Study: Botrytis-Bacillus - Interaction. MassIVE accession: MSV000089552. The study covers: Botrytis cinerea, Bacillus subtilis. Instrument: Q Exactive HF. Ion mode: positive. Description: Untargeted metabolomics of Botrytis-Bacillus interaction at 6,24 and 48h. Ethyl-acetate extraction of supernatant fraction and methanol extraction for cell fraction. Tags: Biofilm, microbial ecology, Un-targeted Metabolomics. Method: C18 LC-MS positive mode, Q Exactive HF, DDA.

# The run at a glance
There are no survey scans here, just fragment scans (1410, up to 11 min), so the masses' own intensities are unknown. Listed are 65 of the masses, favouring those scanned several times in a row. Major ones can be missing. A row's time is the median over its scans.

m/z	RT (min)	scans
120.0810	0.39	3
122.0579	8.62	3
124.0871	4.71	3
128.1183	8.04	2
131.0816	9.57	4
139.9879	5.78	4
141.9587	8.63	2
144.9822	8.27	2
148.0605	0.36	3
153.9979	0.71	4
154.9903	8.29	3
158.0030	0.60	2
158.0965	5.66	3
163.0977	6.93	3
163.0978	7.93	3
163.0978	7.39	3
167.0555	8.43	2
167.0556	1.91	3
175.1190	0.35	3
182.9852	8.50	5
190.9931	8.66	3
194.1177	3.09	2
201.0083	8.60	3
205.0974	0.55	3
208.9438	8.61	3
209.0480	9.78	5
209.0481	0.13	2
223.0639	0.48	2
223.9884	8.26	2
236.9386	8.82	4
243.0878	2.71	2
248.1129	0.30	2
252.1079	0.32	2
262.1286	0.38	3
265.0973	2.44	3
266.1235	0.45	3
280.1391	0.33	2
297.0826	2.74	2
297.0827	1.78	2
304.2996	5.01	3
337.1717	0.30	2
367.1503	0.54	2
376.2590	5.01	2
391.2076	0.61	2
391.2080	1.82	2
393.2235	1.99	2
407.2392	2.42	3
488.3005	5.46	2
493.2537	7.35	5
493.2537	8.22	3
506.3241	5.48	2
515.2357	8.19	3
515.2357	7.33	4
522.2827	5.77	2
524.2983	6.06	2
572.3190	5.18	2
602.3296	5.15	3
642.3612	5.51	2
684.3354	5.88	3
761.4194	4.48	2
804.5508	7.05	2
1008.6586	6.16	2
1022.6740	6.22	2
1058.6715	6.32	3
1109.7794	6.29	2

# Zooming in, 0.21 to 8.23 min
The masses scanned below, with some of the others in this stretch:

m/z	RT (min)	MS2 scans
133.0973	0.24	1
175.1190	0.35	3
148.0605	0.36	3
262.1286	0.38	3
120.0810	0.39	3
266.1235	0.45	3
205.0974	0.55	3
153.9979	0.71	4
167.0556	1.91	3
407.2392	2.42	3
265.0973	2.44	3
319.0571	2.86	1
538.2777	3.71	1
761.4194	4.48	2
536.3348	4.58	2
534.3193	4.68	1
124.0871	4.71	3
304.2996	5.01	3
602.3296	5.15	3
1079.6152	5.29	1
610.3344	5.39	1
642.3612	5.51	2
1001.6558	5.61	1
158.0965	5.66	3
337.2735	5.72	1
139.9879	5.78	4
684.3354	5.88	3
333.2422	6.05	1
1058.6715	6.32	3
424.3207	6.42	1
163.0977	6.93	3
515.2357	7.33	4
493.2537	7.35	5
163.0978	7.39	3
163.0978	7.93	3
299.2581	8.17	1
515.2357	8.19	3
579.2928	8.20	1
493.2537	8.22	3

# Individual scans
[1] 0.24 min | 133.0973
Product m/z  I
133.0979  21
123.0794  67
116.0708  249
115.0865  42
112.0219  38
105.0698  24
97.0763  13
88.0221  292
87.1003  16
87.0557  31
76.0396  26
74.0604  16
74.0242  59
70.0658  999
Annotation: Likely Ornithine, NCCCC(N)C(=O)O (C5H12N2O2, [M+H]+).
Fragment ions:
  70.0658 = C4H8N+ (loss of CH5NO2)
  74.0242 = C2H4NO2+ (loss of C3H9N)
  115.0865 = C5H11N2O+ (loss of H2O)
  116.0708 = C5H10NO2+ (loss of NH3)
  133.0979 = C5H13N2O2+ precursor
Structure candidates for C5H12N2O2 [M+H]+, most likely first:
  Ornithine, NCCCC(N)C(=O)O, p=0.79
  something else, p=0.21

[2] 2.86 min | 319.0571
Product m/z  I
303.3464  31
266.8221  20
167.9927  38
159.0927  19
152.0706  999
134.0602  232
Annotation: By mass alone: 152.0706 C8H10NO2+. Tentative formulas, best first: C9H16N2NaO7S+ 0.36; C14H11N2O7+ 0.15.

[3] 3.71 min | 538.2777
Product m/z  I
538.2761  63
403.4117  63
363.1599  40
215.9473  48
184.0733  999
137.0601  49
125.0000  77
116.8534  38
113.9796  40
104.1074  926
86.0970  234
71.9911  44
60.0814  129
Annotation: Tentative formulas, best first: C29H41NNaO7+ 0.61. The first would be C29H41NO7 as [M+Na]+. Under C29H41NNaO7+: assigned product ions: 137.0601 C8H9O2+, 113.9796 CHNNaO4+, 104.1074 C5H14NO+, 86.0970 C5H12N+, 60.0814 C3H10N+.

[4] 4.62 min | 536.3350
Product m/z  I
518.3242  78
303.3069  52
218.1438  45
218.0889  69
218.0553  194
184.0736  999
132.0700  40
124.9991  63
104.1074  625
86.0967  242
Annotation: A weak lead: LPC 18:2;O, C26H50NO8P, [M+H]+.
Fragment ions:
  86.0967 = C5H12N+
  104.1074 = C5H14NO+
  184.0736 = C5H15NO4P+
  518.3242 = C26H49NO7P+ (loss of H2O)

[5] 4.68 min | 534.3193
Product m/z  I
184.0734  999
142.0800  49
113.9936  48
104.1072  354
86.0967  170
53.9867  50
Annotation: Probably PC 18:2, C26H48NO8P, as [M+H]+.
Fragment ions:
  86.0967 = C5H12N+
  104.1072 = C5H14NO+
  184.0734 = C5H15NO4P+

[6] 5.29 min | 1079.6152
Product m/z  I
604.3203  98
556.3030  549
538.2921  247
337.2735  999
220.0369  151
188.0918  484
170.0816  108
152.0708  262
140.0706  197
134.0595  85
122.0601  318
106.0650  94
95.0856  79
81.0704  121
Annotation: By mass alone: 170.0816 C8H12NO3+, 152.0708 C8H10NO2+, 140.0706 C7H10NO2+, 122.0601 C7H8NO+, 106.0650 C7H8N+, 95.0856 C7H11+, 81.0704 C6H9+.

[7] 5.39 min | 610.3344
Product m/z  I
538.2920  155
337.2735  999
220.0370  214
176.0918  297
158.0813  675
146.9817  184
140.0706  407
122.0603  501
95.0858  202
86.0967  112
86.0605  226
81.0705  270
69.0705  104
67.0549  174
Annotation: Ion formula probably C28H53NO11P+. This ion alone may not settle the call.
Fragment ions:
  67.0549 = C5H7+
  69.0705 = C5H9+
  81.0705 = C6H9+
  86.0605 = C4H8NO+
  86.0967 = C5H12N+
  95.0858 = C7H11+
  122.0603 = C7H8NO+
  140.0706 = C7H10NO2+
  158.0813 = C7H12NO3+
  176.0918 = C7H14NO4+
  220.0370 = C7H11NO5P+
  337.2735 = C21H37O3+

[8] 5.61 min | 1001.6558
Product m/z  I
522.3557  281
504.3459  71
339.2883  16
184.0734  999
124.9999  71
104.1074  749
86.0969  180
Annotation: By mass alone: 104.1074 C5H14NO+, 86.0969 C5H12N+. Possible markers: 104.1074 (choline).

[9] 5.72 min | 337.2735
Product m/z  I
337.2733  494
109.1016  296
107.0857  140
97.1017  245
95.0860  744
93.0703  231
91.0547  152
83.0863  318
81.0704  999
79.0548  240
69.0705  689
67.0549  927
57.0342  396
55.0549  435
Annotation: Probably MG 18:2, C21H38O4, as [M+H-H2O]+.
Fragment ions:
  55.0549 = C4H7+
  57.0342 = C3H5O+
  67.0549 = C5H7+
  69.0705 = C5H9+
  79.0548 = C6H7+
  81.0704 = C6H9+
  83.0863 = C6H11+
  91.0547 = C7H7+
  93.0703 = C7H9+
  95.0860 = C7H11+
  97.1017 = C7H13+
  107.0857 = C8H11+
  109.1016 = C8H13+
  337.2733 = C21H37O3+ precursor

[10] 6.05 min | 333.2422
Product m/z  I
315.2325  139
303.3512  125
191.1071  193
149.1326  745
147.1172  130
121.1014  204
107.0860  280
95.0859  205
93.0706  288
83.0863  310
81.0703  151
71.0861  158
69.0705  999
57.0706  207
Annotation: Ion C21H33O3+, likely [M+H]+ of C21H32O3; structure open. Likely class: Prenol lipids.
Fragment ions:
  57.0706 = C4H9+
  69.0705 = C5H9+
  71.0861 = C5H11+
  81.0703 = C6H9+
  83.0863 = C6H11+
  93.0706 = C7H9+
  95.0859 = C7H11+
  107.0860 = C8H11+
  121.1014 = C9H13+
  147.1172 = C11H15+
  149.1326 = C11H17+
  191.1071 = C12H15O2+
  315.2325 = C21H31O2+ (loss of H2O)
Structure candidates for C21H32O3 [M+H]+, most likely first:
  Demethylincisterol A3, CC(C)C(C)C=CC(C)C1CCC2C3=CC(=O)OC3(O)CCC21C, p=0.33
  Camphosterol A, CC(C=CC(C)C1CCC2C3=CC(=O)OC3CCC21C)C(C)CO, p=0.12
  Fusariumin C, CCC(C)C(C)C=CC(C)C1CCC2=C(C(=O)O)C(=O)CCC21C, p=0.05
  Fusosteride A, CC(C)C(C)C=CC(C)C1CCC2=C(CC(=O)O)C(=O)CCC21C, p=0.05
  something else, p=0.45

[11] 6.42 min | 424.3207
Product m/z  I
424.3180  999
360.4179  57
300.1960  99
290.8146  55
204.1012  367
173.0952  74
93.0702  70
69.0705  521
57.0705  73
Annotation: By mass alone: 93.0702 C7H9+, 69.0705 C5H9+, 57.0705 C4H9+.

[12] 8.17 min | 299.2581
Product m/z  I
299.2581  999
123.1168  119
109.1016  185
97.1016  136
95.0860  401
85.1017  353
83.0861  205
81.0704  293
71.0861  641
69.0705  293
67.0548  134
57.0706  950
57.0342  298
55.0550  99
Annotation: Probably MG 15:0, C18H36O4, as [M+H-H2O]+.
Fragment ions:
  55.0550 = C4H7+
  57.0342 = C3H5O+
  57.0706 = C4H9+
  67.0548 = C5H7+
  69.0705 = C5H9+
  71.0861 = C5H11+
  81.0704 = C6H9+
  83.0861 = C6H11+
  85.1017 = C6H13+
  95.0860 = C7H11+
  97.1016 = C7H13+
  109.1016 = C8H13+
  123.1168 = C9H15+
  299.2581 = C18H35O3+ precursor

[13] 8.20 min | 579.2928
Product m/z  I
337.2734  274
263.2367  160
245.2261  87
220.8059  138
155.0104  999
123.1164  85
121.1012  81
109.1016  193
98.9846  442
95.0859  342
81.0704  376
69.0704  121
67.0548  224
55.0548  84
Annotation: Ion formula probably C27H48O11P+.
Fragment ions:
  55.0548 = C4H7+
  67.0548 = C5H7+
  69.0704 = C5H9+
  81.0704 = C6H9+
  95.0859 = C7H11+
  98.9846 = H4O4P+
  109.1016 = C8H13+
  121.1012 = C9H13+
  123.1164 = C9H15+
  155.0104 = C3H8O5P+
  245.2261 = C18H29+
  263.2367 = C18H31O+

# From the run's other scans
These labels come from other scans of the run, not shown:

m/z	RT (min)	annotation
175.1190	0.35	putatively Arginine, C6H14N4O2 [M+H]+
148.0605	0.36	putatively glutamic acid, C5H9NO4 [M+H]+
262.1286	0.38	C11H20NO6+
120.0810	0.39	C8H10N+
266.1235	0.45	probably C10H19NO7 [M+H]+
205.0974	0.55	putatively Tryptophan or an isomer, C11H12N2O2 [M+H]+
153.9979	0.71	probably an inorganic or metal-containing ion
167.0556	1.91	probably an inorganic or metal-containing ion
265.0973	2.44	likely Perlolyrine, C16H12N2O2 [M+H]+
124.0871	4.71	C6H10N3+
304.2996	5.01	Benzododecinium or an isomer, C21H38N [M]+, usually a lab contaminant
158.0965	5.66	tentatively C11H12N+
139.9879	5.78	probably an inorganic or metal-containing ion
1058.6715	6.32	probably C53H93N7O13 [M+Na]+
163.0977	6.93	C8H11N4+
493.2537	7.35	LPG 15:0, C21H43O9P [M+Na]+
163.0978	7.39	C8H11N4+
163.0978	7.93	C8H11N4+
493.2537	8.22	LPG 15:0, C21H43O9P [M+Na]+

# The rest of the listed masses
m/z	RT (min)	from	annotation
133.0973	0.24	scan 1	likely Ornithine, C5H12N2O2 [M+H]+
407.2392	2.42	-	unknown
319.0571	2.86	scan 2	unknown
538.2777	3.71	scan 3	unknown
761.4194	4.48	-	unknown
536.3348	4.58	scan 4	tentatively LPC 18:2;O, C26H50NO8P [M+H]+
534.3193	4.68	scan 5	likely PC 18:2, C26H48NO8P [M+H]+
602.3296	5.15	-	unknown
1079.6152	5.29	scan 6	unknown
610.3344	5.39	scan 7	tentatively C28H53NO11P+
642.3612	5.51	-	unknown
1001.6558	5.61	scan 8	unknown
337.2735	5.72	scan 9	likely MG 18:2, C21H38O4 [M+H-H2O]+
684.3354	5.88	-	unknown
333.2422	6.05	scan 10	probably C21H32O3 [M+H]+
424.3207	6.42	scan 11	unknown
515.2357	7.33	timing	probably [M+2Na-H]+ of the molecule that gives 493.2537 (LPG 15:0)
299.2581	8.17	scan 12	likely MG 15:0, C18H36O4 [M+H-H2O]+
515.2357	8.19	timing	probably [M+2Na-H]+ of the molecule that gives 493.2537 (LPG 15:0)
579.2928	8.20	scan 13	tentatively C27H48O11P+

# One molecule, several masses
- At 7.35 min, 2 masses probably come from one molecule, LPG 15:0 (C21H43O9P): 493.2537 [M+Na]+ and 515.2357 [M+2Na-H]+.
- At 8.22 min, 2 masses probably come from one molecule, LPG 15:0 (C21H43O9P): 493.2537 [M+Na]+ and 515.2357 [M+2Na-H]+.